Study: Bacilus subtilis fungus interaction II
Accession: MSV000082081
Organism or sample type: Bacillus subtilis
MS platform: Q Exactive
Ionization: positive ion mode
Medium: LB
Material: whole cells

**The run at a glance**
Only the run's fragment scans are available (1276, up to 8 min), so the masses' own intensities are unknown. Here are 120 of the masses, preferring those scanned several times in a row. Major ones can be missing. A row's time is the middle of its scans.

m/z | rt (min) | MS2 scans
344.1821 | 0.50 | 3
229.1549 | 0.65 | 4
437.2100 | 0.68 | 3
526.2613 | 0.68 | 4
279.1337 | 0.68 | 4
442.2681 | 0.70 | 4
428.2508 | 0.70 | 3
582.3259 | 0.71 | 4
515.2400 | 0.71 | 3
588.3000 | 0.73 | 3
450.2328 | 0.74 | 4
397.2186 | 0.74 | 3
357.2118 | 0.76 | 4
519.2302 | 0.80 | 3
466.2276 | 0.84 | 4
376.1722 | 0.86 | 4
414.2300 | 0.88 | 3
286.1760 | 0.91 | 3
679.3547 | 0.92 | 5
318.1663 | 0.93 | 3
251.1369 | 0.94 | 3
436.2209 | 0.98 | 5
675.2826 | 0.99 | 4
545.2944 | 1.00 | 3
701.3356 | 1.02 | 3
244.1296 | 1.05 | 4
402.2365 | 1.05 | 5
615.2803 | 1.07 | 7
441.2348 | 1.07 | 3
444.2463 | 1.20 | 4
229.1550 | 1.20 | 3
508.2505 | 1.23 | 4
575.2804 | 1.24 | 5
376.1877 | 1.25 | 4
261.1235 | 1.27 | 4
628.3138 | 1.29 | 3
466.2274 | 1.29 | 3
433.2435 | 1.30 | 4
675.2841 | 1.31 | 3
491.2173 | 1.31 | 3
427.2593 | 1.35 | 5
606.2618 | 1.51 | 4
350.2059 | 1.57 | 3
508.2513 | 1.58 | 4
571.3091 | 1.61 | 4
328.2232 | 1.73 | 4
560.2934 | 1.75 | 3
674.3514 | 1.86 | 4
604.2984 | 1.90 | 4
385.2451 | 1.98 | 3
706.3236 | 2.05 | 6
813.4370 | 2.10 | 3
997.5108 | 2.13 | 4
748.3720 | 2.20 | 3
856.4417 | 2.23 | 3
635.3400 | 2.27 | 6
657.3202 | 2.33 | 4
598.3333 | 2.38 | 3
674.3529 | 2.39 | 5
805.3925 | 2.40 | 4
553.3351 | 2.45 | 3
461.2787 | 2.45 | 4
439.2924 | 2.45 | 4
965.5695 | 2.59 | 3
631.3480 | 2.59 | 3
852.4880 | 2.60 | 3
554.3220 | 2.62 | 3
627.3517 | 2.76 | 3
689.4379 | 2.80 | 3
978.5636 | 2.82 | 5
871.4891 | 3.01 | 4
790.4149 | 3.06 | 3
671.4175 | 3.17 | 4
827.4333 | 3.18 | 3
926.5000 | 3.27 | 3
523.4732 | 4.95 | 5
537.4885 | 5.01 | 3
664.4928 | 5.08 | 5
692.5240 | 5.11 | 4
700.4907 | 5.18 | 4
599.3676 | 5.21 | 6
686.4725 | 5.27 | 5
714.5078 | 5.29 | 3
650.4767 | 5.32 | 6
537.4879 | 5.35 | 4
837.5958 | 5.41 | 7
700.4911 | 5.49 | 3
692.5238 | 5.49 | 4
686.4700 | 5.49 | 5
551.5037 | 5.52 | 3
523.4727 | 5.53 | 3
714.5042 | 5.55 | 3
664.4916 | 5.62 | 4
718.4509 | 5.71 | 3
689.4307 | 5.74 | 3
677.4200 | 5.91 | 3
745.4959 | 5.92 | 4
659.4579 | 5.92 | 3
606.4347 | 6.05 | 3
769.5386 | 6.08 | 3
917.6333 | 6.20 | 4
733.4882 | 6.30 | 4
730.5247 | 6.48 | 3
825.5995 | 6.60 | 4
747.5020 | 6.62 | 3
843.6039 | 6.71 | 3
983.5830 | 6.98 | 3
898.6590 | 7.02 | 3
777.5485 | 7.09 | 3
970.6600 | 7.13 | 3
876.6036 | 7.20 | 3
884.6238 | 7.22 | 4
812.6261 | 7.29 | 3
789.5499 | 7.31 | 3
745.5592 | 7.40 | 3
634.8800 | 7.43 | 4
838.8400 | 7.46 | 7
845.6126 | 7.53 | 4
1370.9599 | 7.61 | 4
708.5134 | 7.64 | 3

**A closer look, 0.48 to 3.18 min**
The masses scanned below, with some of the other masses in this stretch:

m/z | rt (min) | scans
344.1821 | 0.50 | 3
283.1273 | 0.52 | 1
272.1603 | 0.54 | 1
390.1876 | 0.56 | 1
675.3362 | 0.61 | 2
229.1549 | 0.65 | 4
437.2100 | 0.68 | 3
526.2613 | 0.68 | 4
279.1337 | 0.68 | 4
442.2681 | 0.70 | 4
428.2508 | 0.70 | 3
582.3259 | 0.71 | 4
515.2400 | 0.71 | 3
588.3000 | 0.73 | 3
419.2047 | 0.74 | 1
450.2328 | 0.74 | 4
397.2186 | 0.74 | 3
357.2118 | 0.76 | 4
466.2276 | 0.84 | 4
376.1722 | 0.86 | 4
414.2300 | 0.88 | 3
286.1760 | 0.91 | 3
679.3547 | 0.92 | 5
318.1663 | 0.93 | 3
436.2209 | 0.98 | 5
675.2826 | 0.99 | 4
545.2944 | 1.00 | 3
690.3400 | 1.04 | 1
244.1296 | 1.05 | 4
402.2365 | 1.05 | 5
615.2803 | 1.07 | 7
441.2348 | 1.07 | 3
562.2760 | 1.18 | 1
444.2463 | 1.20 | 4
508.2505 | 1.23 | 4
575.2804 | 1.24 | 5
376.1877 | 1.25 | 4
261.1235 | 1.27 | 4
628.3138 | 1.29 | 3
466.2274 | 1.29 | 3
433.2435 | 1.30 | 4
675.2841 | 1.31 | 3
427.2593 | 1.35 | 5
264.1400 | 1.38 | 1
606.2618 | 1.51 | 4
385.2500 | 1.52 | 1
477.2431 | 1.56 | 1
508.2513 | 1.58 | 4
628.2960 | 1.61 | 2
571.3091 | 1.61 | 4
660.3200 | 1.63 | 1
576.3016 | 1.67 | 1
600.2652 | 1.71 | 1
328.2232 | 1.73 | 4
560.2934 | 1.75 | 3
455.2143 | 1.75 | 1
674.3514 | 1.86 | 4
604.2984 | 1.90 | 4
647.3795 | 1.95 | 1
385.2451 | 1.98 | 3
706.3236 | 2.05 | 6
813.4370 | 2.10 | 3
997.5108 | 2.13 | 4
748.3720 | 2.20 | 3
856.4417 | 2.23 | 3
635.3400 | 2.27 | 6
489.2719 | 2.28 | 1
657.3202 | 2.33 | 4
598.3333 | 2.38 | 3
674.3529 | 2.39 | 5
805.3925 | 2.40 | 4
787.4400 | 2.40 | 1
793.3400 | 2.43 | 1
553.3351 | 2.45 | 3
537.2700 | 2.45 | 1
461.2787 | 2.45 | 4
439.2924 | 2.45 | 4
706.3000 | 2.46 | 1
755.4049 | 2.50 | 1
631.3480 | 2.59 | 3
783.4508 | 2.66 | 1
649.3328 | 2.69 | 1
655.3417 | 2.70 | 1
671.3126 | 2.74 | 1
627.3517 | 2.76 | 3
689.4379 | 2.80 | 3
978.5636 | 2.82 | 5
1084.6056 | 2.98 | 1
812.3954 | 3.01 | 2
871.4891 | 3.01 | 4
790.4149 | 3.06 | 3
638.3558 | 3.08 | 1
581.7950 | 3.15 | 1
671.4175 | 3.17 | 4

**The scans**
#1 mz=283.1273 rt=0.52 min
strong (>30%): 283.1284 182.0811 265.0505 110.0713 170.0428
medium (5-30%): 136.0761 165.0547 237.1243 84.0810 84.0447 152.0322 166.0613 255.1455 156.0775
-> Best ion formula, uncertain: C11H20N2NaO5+. This ion alone may not settle the call. Confidence 0.86.
Peaks: m/z 84.0447 C4H6NO+; m/z 84.0810 C5H10N+; m/z 136.0761 C8H10NO+; m/z 152.0322 C5H7NNaO3+; m/z 165.0547 C9H9O3+; m/z 170.0428 C5H9NNaO4+; m/z 182.0811 C9H12NO3+; m/z 283.1284 precursor

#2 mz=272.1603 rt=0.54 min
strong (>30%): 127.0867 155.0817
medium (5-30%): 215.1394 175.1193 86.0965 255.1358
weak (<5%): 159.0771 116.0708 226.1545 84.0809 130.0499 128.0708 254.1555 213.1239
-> Likely Gly-Pro-Val, CC(C)C(NC(=O)C1CCCN1C(=O)CN)C(=O)O or a close isomer (C12H21N3O4, [M+H]+). Confidence 0.73. Likely class: Polypeptides.
Peaks: m/z 86.0965 C5H12N+; m/z 127.0867 C6H11N2O+; m/z 155.0817 C7H11N2O2+; m/z 215.1394 C10H19N2O3+ (C2H3NO lost); m/z 255.1358 C12H19N2O4+ (NH3 lost)

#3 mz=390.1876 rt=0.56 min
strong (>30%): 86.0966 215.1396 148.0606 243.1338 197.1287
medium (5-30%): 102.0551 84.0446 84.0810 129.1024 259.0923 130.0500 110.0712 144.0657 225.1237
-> [M+H]+ of C16H27N3O8; a weak lead is Leu-Glu-Glu, CC(C)CC(N)C(=O)NC(CCC(=O)O)C(=O)NC(CCC(=O)O)C(=O)O or something close to it. Confidence 0.52. Likely class: Polypeptides.
Candidates for C16H27N3O8 [M+H]+, with the chance of each: Leu-Glu-Glu, CC(C)CC(N)C(=O)NC(CCC(=O)O)C(=O)NC(CCC(=O)O)C(=O)O 40%; Ile-Glu-Glu, CCC(C)C(N)C(=O)NC(CCC(=O)O)C(=O)NC(CCC(=O)O)C(=O)O 6%; not listed 54%
Peaks: m/z 84.0446 C4H6NO+; m/z 84.0810 C5H10N+; m/z 86.0966 C5H12N+; m/z 102.0551 C4H8NO2+; m/z 110.0712 C5H8N3+; m/z 129.1024 C6H13N2O+; m/z 130.0500 C5H8NO3+; m/z 144.0657 C6H10NO3+; m/z 148.0606 C5H10NO4+; m/z 197.1287 C10H17N2O2+; m/z 215.1396 C10H19N2O3+; m/z 225.1237 C11H17N2O3+; m/z 243.1338 C11H19N2O4+; m/z 259.0923 C10H15N2O6+

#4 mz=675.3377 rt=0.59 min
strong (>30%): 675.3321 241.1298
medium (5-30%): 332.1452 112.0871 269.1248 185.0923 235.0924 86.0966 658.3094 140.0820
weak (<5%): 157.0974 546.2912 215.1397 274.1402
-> Likely formula C27H46N8O12 ([M+H]+, ion C27H47N8O12+). Confidence 0.82. Likely class: Polypeptides.
Candidates for C27H46N8O12 [M+H]+, with the chance of each: CCC(C)C(NC(=O)C(CCC(=O)O)NC(=O)C(N)CCCNC(=N)N)C(=O)NC(CCC(=O)O)C(=O)NC(CCC(=O)O)C(=O)O (in silico) 9%; CC(C)CC(NC(=O)C(CCC(=O)O)NC(=O)C(N)CCCN=C(N)N)C(=O)NC(CCC(=O)O)C(=O)NC(CCC(=O)O)C(=O)O 8%; not listed 83%
Peaks: m/z 86.0966 C5H12N+; m/z 112.0871 C5H10N3+; m/z 140.0820 C6H10N3O+; m/z 157.0974 C7H13N2O2+; m/z 185.0923 C8H13N2O3+; m/z 215.1397 C10H19N2O3+; m/z 235.0924 C8H15N2O6+; m/z 658.3094 C27H44N7O12+ (NH3 lost); m/z 675.3321 precursor

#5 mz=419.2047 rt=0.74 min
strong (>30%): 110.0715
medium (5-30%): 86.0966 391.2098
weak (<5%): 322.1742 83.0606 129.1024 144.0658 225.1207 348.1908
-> Likely formula C17H28N6O5 ([M+Na]+, ion C17H28N6NaO5+). This ion alone may not settle the call. Confidence 0.80.
Peaks: m/z 86.0966 C5H12N+; m/z 110.0715 C5H8N3+

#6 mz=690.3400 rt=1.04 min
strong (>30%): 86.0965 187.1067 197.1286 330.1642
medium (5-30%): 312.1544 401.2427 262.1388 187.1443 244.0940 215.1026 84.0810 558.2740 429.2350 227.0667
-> By mass alone: 86.0965 C5H12N+, 84.0810 C5H10N+.

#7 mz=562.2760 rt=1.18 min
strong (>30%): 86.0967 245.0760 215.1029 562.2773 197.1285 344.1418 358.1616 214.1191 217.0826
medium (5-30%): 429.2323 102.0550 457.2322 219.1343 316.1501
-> By mass alone: 102.0550 C4H8NO2+, 86.0967 C5H12N+.

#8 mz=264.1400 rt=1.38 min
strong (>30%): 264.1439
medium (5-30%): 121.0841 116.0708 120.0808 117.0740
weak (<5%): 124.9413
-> By mass alone: 120.0808 C8H10N+.

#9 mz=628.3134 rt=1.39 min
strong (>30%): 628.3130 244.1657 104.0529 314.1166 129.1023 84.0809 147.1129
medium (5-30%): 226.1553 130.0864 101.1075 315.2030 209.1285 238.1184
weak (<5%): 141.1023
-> Likely formula C27H45N7O8S ([M+H]+, ion C27H46N7O8S+). Confidence 0.88. Likely class: Polypeptides.
Candidates for C27H45N7O8S [M+H]+, with the chance of each: CSCCC(NC(=O)C(C)NC(=O)C1CCC(=O)N1)C(=O)NC(C)C(=O)N1CCCC1C(=O)NC(CCCCN)C(=O)O (in silico) 14%; not listed 86%
Peaks: m/z 84.0809 C5H10N+; m/z 101.1075 C5H13N2+; m/z 104.0529 C4H10NS+; m/z 129.1023 C6H13N2O+; m/z 130.0864 C6H12NO2+; m/z 141.1023 C7H13N2O+; m/z 147.1129 C6H15N2O2+; m/z 209.1285 C11H17N2O2+; m/z 226.1553 C11H20N3O2+; m/z 238.1184 C11H16N3O3+; m/z 244.1657 C11H22N3O3+; m/z 315.2030 C14H27N4O4+; m/z 628.3130 precursor

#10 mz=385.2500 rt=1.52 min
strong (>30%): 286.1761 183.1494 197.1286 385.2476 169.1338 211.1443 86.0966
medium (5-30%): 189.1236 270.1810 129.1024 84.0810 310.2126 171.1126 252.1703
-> By mass alone: 86.0966 C5H12N+, 84.0810 C5H10N+.

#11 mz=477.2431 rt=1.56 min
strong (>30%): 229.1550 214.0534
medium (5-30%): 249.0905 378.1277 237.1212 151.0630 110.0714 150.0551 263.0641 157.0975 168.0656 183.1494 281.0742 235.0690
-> Unassigned.

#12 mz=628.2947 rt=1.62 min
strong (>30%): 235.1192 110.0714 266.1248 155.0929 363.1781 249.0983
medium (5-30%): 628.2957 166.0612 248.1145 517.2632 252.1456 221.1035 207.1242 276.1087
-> Likely formula C27H37N11O7 ([M+H]+, ion C27H38N11O7+). Confidence 0.90.
Candidates for C27H37N11O7 [M+H]+, with the chance of each: NC(=O)CCC1NC(=O)C(Cc2cnc[nH]2)NC(=O)C2CCCN2C(=O)C(CCC(N)=O)NC(=O)C(Cc2cnc[nH]2)NC1=O (in silico) 20%; not listed 80%
Peaks: m/z 110.0714 C5H8N3+; m/z 155.0929 C6H11N4O+; m/z 166.0612 C7H8N3O2+; m/z 628.2957 precursor

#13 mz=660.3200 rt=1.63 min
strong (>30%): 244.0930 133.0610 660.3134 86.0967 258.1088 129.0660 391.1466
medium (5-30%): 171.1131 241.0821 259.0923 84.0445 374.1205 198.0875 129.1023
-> By mass alone: 129.0660 C5H9N2O2+, 86.0967 C5H12N+, 84.0445 C4H6NO+.

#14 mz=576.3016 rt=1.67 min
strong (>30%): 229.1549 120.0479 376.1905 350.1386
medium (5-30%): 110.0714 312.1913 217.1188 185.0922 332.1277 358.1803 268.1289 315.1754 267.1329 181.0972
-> Unassigned.

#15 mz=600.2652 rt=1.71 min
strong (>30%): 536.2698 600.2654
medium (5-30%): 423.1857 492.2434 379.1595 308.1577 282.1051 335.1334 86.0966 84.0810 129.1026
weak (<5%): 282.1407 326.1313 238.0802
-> By mass alone: 129.1026 C6H13N2O+, 86.0966 C5H12N+, 84.0810 C5H10N+.

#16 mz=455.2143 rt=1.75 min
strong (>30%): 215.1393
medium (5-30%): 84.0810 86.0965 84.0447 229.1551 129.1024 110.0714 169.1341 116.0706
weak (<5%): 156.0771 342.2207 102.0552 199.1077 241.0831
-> Best ion formula, uncertain: C20H31N4O8+. Confidence 0.61.
Candidates, with the chance of each: CC(C)C(NC(=O)C1CCCN1C(=O)C(CCC(=O)O)NC(=O)C1CCC(=O)N1)C(=O)O as [M+H]+ (in silico) 9%; CC(C)C(NC(=O)C1CCCN1C(=O)C(CCC(=O)O)NC(=O)C(N)CCC(=O)O)C(=O)O as [M+H-H2O]+ (in silico) 5%; not listed 86%
Peaks: m/z 84.0447 C4H6NO+; m/z 84.0810 C5H10N+; m/z 86.0965 C5H12N+; m/z 110.0714 C5H8N3+; m/z 116.0706 C5H10NO2+; m/z 129.1024 C6H13N2O+; m/z 169.1341 C9H17N2O+; m/z 215.1393 C10H19N2O3+; m/z 229.1551 C11H21N2O3+

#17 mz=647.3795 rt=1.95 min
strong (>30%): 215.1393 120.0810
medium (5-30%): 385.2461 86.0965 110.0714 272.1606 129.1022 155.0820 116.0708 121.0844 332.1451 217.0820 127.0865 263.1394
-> Best ion formula, uncertain: C32H51N6O8+. Confidence 0.51.
Peaks: m/z 86.0965 C5H12N+; m/z 110.0714 C5H8N3+; m/z 116.0708 C5H10NO2+; m/z 120.0810 C8H10N+; m/z 127.0865 C6H11N2O+; m/z 129.1022 C6H13N2O+; m/z 155.0820 C7H11N2O2+; m/z 215.1393 C10H19N2O3+; m/z 217.0820 C8H13N2O5+; m/z 263.1394 C14H19N2O3+; m/z 272.1606 C12H22N3O4+; m/z 385.2461 C18H33N4O5+

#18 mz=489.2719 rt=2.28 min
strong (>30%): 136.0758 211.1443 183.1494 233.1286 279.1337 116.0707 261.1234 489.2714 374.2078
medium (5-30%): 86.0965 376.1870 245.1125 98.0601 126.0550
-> [M+H]+ of C25H36N4O6; a weak lead is CC(C)CC(N)C(=O)N1CCCC1C(=O)NC(Cc1ccc(O)cc1)C(=O)N1CCCC1C(=O)O or something close to it. Confidence 0.52. Likely class: Polypeptides.
Candidates for C25H36N4O6 [M+H]+, with the chance of each: CC(C)CC(N)C(=O)N1CCCC1C(=O)NC(Cc1ccc(O)cc1)C(=O)N1CCCC1C(=O)O 34%; CCC(C)C(N)C(=O)N1CCCC1C(=O)NC(Cc1ccc(O)cc1)C(=O)N1CCCC1C(=O)O (in silico) 6%; not listed 60%
Peaks: m/z 86.0965 C5H12N+; m/z 98.0601 C5H8NO+; m/z 116.0707 C5H10NO2+; m/z 126.0550 C6H8NO2+; m/z 136.0758 C8H10NO+; m/z 183.1494 C10H19N2O+; m/z 211.1443 C11H19N2O2+; m/z 233.1286 C13H17N2O2+; m/z 245.1125 C10H17N2O5+; m/z 261.1234 C14H17N2O3+; m/z 279.1337 C14H19N2O4+; m/z 374.2078 C20H28N3O4+; m/z 376.1870 C19H26N3O5+; m/z 489.2714 precursor

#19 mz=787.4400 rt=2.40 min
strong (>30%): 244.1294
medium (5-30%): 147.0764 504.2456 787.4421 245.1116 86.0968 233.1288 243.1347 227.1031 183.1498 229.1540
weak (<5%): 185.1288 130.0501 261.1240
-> Likely formula C38H58N8O10 ([M+H]+, ion C38H59N8O10+). Confidence 0.70.
Peaks: m/z 86.0968 C5H12N+; m/z 130.0501 C5H8NO3+; m/z 147.0764 C5H11N2O3+; m/z 183.1498 C10H19N2O+; m/z 185.1288 C9H17N2O2+; m/z 233.1288 C13H17N2O2+; m/z 504.2456 C24H34N5O7+; m/z 787.4421 precursor

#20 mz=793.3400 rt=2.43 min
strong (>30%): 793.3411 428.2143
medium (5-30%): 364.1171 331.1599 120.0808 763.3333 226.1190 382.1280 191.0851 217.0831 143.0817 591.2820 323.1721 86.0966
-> By mass alone: 143.0817 C6H11N2O2+, 120.0808 C8H10N+, 86.0966 C5H12N+.

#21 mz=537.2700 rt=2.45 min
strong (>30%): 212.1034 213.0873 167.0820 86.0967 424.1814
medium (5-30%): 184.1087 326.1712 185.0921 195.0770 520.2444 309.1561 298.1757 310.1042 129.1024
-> Likely formula C24H36N6O8 ([M+H]+, ion C24H37N6O8+). Confidence 0.90.
Peaks: m/z 86.0967 C5H12N+; m/z 129.1024 C6H13N2O+; m/z 167.0820 C8H11N2O2+; m/z 184.1087 C8H14N3O2+; m/z 185.0921 C8H13N2O3+; m/z 195.0770 C9H11N2O3+; m/z 212.1034 C9H14N3O3+; m/z 213.0873 C9H13N2O4+; m/z 298.1757 C14H24N3O4+; m/z 310.1042 C13H16N3O6+; m/z 326.1712 C15H24N3O5+; m/z 424.1814 C18H26N5O7+

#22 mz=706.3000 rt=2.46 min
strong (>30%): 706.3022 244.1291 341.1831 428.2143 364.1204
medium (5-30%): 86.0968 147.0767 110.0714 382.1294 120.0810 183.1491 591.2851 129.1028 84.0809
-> By mass alone: 147.0767 C5H11N2O3+, 129.1028 C6H13N2O+, 120.0810 C8H10N+, 86.0968 C5H12N+, 84.0809 C5H10N+.

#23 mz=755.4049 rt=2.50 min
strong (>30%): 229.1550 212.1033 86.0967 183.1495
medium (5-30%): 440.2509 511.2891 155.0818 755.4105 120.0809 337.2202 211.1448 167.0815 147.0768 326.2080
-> By mass alone: 120.0809 C8H10N+, 86.0967 C5H12N+.

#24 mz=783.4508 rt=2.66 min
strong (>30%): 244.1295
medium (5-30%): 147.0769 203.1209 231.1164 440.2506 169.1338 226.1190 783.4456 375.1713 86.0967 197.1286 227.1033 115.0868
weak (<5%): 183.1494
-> Likely formula C36H62N8O9S ([M+H]+, ion C36H63N8O9S+). Confidence 0.71.
Peaks: m/z 86.0967 C5H12N+; m/z 115.0868 C5H11N2O+; m/z 147.0769 C5H11N2O3+; m/z 169.1338 C9H17N2O+; m/z 183.1494 C10H19N2O+; m/z 203.1209 C9H19N2OS+; m/z 226.1190 C10H16N3O3+; m/z 783.4456 precursor

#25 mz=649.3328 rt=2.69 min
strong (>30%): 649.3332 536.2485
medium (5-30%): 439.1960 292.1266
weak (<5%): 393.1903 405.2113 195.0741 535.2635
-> Likely Isoleucine, L-prolyl-phenylalanyl-prolylglycyl-prolyl-, CCC(C)C(NC(=O)C1CCCN1C(=O)CNC(=O)C1CCCN1C(=O)C(Cc1ccccc1)NC(=O)C1CCCN1)C(=O)O or a close isomer (C32H46N6O7, [M+Na]+). Confidence 0.70. Likely class: Polypeptides.
Peaks: m/z 195.0741 C7H12N2NaO3+; m/z 649.3332 precursor

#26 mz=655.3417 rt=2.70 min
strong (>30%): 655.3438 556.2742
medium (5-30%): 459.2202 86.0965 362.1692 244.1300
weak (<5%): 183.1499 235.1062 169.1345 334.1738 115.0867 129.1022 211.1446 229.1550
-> By mass alone: 169.1345 C9H17N2O+, 86.0965 C5H12N+.

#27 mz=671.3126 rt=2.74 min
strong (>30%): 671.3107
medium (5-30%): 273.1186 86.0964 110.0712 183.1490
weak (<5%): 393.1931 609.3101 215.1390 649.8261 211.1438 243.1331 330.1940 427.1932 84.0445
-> Comes out with scan 25, and together they fit one molecule, C32H46N6O7, as [M+Na]+ there and [M+2Na-H]+ here. From this scan alone: By mass alone: 110.0712 C5H8N3+, 86.0964 C5H12N+, 84.0445 C4H6NO+.

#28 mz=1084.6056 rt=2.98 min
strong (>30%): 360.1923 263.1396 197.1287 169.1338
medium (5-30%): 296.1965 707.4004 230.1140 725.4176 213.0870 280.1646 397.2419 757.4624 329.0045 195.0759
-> [M+H]+ of C52H81N11O14; a weak lead is CC(C)C(NC(=O)C(NC(=O)C1CCCN1C(=O)C(NC(=O)C(CCC(N)=O)NC(=O)C(N)C(C)O)C(C)O)C(C)C)C(=O)NC(C(=O)N1CCCC1C(=O)N1CCCC1C(=O)NC(Cc1ccccc1)C(=O)O)C(C)C or something close to it. Confidence 0.50. Likely class: Carboxylic acids and derivatives.
Candidates for C52H81N11O14 [M+H]+, with the chance of each: CC(C)C(NC(=O)C(NC(=O)C1CCCN1C(=O)C(NC(=O)C(CCC(N)=O)NC(=O)C(N)C(C)O)C(C)O)C(C)C)C(=O)NC(C(=O)N1CCCC1C(=O)N1CCCC1C(=O)NC(Cc1ccccc1)C(=O)O)C(C)C 35%; not listed 65%
Peaks: m/z 169.1338 C9H17N2O+; m/z 195.0759 C9H11N2O3+; m/z 197.1287 C10H17N2O2+; m/z 213.0870 C9H13N2O4+; m/z 263.1396 C14H19N2O3+

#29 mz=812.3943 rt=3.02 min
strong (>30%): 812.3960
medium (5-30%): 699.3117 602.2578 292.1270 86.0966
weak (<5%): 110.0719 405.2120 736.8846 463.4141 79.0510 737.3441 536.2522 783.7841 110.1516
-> Best ion formula, uncertain: C41H55N7NaO9+. A better scan would help confirm this. Confidence 0.74.
Candidates for C41H55N7O9 [M+Na]+, with the chance of each: CCC(C)C(NC(=O)C1CCCN1C(=O)CNC(=O)C1CCCN1C(=O)C(Cc1ccccc1)NC(=O)C1CCCN1C(=O)C(N)Cc1ccc(O)cc1)C(=O)O 34%; not listed 66%
Peaks: m/z 86.0966 C5H12N+; m/z 110.0719 C5H8N3+; m/z 812.3960 precursor

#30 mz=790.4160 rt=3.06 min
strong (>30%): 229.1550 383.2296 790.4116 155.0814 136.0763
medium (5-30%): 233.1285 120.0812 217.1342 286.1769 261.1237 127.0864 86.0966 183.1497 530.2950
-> Likely CCC(C)C(NC(=O)C1CCCN1C(=O)CNC(=O)C1CCCN1C(=O)C(Cc1ccccc1)NC(=O)C1CCCN1C(=O)C(N)Cc1ccc(O)cc1)C(=O)O or a close isomer (C41H55N7O9, [M+H]+). Confidence 0.76.
Peaks: m/z 86.0966 C5H12N+; m/z 120.0812 C8H10N+; m/z 127.0864 C6H11N2O+; m/z 136.0763 C8H10NO+; m/z 155.0814 C7H11N2O2+; m/z 183.1497 C10H19N2O+; m/z 217.1342 C13H17N2O+; m/z 229.1550 C11H21N2O3+; m/z 233.1285 C13H17N2O2+; m/z 261.1237 C14H17N2O3+; m/z 790.4116 precursor

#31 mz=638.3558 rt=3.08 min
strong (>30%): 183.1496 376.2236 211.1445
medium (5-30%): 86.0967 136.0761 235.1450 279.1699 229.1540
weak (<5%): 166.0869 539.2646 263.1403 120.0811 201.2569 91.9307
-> Likely formula C34H47N5O7 ([M+H]+, ion C34H48N5O7+). Confidence 0.89. Likely class: Carboxylic acids and derivatives.
Candidates for C34H47N5O7 [M+H]+, with the chance of each: CC(C)CC(NC(=O)C1CCCN1C(=O)C(NC(=O)C(N)Cc1ccc(O)cc1)C(C)C)C(=O)NC(Cc1ccccc1)C(=O)O (in silico) 8%; CCC(C)C(NC(=O)C1CCCN1C(=O)C(NC(=O)C(N)Cc1ccc(O)cc1)C(C)C)C(=O)NC(Cc1ccccc1)C(=O)O (in silico) 5%; not listed 87%
Peaks: m/z 86.0967 C5H12N+; m/z 120.0811 C8H10N+; m/z 136.0761 C8H10NO+; m/z 166.0869 C9H12NO2+; m/z 183.1496 C10H19N2O+; m/z 211.1445 C11H19N2O2+; m/z 229.1540 C11H21N2O3+; m/z 235.1450 C13H19N2O2+; m/z 263.1403 C14H19N2O3+; m/z 279.1699 C15H23N2O3+; m/z 376.2236 C20H30N3O4+; m/z 539.2646 C32H35N4O4+

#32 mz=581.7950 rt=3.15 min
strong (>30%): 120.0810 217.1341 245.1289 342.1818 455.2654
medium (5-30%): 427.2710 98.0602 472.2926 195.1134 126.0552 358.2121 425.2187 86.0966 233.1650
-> By mass alone: 120.0810 C8H10N+, 86.0966 C5H12N+.

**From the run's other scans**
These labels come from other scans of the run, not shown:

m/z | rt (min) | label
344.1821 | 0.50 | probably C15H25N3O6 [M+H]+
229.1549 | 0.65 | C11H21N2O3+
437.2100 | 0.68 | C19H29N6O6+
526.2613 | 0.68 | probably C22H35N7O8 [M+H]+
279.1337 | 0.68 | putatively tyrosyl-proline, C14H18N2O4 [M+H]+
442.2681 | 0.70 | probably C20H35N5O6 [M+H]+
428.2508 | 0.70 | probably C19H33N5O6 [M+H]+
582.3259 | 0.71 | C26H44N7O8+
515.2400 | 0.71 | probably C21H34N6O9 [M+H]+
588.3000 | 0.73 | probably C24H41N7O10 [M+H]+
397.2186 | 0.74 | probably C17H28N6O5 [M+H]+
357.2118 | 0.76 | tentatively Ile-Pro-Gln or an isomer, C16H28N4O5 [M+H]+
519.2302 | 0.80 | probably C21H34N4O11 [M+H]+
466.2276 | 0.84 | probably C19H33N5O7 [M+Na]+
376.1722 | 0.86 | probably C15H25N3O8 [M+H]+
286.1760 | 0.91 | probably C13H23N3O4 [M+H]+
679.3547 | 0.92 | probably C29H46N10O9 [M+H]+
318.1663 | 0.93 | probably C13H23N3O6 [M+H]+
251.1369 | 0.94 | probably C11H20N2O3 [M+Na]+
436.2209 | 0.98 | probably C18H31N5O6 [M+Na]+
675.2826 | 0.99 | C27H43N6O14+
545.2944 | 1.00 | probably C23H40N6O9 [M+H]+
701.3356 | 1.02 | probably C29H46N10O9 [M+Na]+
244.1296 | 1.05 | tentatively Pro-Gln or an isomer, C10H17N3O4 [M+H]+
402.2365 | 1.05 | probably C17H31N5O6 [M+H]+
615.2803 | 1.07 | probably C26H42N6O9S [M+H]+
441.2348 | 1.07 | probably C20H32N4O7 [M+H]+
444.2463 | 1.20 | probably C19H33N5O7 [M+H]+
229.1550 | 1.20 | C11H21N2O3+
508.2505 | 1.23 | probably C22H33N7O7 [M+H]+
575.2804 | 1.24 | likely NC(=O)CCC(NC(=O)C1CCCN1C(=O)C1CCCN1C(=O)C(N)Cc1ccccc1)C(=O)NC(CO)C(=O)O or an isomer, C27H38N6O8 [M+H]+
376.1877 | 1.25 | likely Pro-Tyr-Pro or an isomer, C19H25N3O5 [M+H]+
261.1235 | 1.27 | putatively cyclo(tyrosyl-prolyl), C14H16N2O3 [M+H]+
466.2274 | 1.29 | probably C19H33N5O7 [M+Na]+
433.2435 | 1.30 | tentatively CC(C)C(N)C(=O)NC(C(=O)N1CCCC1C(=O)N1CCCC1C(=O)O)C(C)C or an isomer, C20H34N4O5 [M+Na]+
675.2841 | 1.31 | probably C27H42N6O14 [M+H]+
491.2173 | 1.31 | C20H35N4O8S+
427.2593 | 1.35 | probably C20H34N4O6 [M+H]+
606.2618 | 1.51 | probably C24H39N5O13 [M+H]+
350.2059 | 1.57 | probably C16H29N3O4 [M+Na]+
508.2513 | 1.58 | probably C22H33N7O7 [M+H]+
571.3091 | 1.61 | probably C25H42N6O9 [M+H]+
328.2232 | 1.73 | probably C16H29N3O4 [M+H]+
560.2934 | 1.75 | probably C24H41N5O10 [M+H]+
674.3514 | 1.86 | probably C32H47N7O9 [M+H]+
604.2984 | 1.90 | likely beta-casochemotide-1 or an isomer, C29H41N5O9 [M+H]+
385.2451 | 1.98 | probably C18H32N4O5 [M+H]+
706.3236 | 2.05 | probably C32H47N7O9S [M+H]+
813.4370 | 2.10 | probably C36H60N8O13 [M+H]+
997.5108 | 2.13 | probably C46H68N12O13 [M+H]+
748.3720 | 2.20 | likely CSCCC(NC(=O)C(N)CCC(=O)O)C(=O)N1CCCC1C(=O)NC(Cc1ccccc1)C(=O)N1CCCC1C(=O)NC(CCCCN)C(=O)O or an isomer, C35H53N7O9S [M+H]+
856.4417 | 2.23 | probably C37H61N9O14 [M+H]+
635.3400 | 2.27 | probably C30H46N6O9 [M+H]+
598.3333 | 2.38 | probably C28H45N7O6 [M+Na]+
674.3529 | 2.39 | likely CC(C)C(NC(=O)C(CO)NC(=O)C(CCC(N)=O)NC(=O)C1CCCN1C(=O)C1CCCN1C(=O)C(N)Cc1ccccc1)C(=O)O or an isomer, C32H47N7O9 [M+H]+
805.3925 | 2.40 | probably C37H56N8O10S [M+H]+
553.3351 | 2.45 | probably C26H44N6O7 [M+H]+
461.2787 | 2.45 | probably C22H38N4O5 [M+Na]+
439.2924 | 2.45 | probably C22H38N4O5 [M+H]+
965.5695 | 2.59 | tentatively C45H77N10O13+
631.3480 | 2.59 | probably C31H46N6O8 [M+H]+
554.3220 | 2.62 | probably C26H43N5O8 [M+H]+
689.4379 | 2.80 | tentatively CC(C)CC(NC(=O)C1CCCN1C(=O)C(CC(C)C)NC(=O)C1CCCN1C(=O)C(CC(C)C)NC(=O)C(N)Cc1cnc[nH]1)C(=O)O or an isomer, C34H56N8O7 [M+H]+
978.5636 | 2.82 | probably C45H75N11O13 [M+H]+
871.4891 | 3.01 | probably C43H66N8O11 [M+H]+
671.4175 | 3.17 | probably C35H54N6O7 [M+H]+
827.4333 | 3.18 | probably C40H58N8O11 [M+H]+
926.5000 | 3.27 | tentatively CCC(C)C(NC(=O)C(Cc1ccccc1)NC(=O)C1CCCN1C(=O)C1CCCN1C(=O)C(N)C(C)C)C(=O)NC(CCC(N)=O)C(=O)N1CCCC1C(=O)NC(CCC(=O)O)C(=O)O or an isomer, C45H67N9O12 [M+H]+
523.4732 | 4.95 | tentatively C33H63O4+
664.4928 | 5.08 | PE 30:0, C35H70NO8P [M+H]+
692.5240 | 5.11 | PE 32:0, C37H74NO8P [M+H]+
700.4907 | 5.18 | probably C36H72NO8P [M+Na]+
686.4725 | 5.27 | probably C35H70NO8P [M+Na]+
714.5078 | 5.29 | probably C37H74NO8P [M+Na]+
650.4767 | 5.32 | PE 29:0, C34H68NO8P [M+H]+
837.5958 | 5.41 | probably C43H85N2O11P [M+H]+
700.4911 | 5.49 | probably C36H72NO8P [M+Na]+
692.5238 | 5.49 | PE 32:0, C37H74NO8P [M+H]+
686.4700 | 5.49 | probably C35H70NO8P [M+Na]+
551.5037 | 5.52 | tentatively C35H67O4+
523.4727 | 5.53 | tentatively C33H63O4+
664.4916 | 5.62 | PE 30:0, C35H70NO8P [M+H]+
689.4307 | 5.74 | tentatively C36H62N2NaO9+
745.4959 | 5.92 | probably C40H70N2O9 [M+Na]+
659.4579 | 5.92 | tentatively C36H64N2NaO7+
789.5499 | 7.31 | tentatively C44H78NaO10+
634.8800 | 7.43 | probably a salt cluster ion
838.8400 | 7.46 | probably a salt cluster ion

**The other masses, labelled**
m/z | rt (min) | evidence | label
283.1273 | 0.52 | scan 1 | tentatively C11H20N2NaO5+
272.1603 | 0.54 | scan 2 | likely Gly-Pro-Val or an isomer, C12H21N3O4 [M+H]+
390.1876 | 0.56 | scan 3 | tentatively Leu-Glu-Glu or an isomer, C16H27N3O8 [M+H]+
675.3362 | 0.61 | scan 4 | probably C27H46N8O12 [M+H]+
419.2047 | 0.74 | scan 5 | probably C17H28N6O5 [M+Na]+
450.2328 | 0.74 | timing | probably [M+Na]+ of the molecule that gives 428.2508 (C19H33N5O6)
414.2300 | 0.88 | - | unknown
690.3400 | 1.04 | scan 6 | unknown
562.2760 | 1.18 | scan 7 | unknown
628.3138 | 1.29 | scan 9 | probably C27H45N7O8S [M+H]+
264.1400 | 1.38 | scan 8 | unknown
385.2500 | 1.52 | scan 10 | unknown
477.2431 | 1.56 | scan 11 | unknown
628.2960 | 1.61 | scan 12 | probably C27H37N11O7 [M+H]+
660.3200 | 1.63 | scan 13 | unknown
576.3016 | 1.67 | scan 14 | unknown
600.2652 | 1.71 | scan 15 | unknown
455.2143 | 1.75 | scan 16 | tentatively C20H31N4O8+
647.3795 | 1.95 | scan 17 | tentatively C32H51N6O8+
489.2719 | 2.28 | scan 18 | tentatively CC(C)CC(N)C(=O)N1CCCC1C(=O)NC(Cc1ccc(O)cc1)C(=O)N1CCCC1C(=O)O or an isomer, C25H36N4O6 [M+H]+
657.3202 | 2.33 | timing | probably [M+Na]+ of the molecule that gives 635.3400 (C30H46N6O9)
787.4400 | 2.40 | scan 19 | probably C38H58N8O10 [M+H]+
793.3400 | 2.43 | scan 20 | unknown
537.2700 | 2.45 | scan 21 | probably C24H36N6O8 [M+H]+
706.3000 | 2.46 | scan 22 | unknown
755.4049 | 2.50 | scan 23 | unknown
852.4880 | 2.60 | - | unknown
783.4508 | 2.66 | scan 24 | probably C36H62N8O9S [M+H]+
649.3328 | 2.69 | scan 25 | likely Isoleucine, L-prolyl-phenylalanyl-prolylglycyl-prolyl- or an isomer, C32H46N6O7 [M+Na]+
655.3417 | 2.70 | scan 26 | unknown
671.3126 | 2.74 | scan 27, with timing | probably [M+2Na-H]+ of the molecule that gives 649.3328 (C32H46N6O7)
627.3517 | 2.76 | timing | probably [M+H]+ of the molecule that gives 649.3328 (C32H46N6O7)
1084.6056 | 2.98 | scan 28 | tentatively CC(C)C(NC(=O)C(NC(=O)C1CCCN1C(=O)C(NC(=O)C(CCC(N)=O)NC(=O)C(N)C(C)O)C(C)O)C(C)C)C(=O)NC(C(=O)N1CCCC1C(=O)N1CCCC1C(=O)NC(Cc1ccccc1)C(=O)O)C(C)C or an isomer, C52H81N11O14 [M+H]+
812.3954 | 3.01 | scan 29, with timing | probably [M+Na]+ of the molecule that gives 790.4149 (C41H55N7O9)
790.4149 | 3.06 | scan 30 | likely CCC(C)C(NC(=O)C1CCCN1C(=O)CNC(=O)C1CCCN1C(=O)C(Cc1ccccc1)NC(=O)C1CCCN1C(=O)C(N)Cc1ccc(O)cc1)C(=O)O or an isomer, C41H55N7O9 [M+H]+
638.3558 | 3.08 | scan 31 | probably C34H47N5O7 [M+H]+
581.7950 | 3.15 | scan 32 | unknown
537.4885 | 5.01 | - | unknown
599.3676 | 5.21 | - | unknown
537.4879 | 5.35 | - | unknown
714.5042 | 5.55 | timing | probably [M+Na]+ of the molecule that gives 692.5238 (PE 32:0)
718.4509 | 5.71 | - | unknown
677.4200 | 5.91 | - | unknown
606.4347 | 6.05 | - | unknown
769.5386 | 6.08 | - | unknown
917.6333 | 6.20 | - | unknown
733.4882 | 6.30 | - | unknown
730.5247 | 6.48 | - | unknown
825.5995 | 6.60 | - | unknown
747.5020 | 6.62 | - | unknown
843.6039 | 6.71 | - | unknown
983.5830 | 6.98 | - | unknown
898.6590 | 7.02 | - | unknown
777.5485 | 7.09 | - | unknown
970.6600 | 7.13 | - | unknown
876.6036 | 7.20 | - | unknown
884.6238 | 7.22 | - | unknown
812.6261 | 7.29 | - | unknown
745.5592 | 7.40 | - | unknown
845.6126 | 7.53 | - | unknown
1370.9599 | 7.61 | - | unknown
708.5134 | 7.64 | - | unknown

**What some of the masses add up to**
- At 0.70 min, 2 masses probably come from one molecule, C19H33N5O6: 428.2508 [M+H]+ and 450.2328 [M+Na]+.
- At 2.27 min, 2 masses probably come from one molecule, C30H46N6O9: 635.3400 [M+H]+ and 657.3202 [M+Na]+.
- At 2.69 min, 3 masses probably come from one molecule, likely Isoleucine, L-prolyl-phenylalanyl-prolylglycyl-prolyl- or an isomer (C32H46N6O7): 649.3328 [M+Na]+, 627.3517 [M+H]+ and 671.3126 [M+2Na-H]+.
- At 3.06 min, 2 masses probably come from one molecule, likely CCC(C)C(NC(=O)C1CCCN1C(=O)CNC(=O)C1CCCN1C(=O)C(Cc1ccccc1)NC(=O)C1CCCN1C(=O)C(N)Cc1ccc(O)cc1)C(=O)O or an isomer (C41H55N7O9): 790.4149 [M+H]+ and 812.3954 [M+Na]+.
- At 5.49 min, 2 masses probably come from one molecule, PE 32:0 (C37H74NO8P): 692.5238 [M+H]+ and 714.5042 [M+Na]+.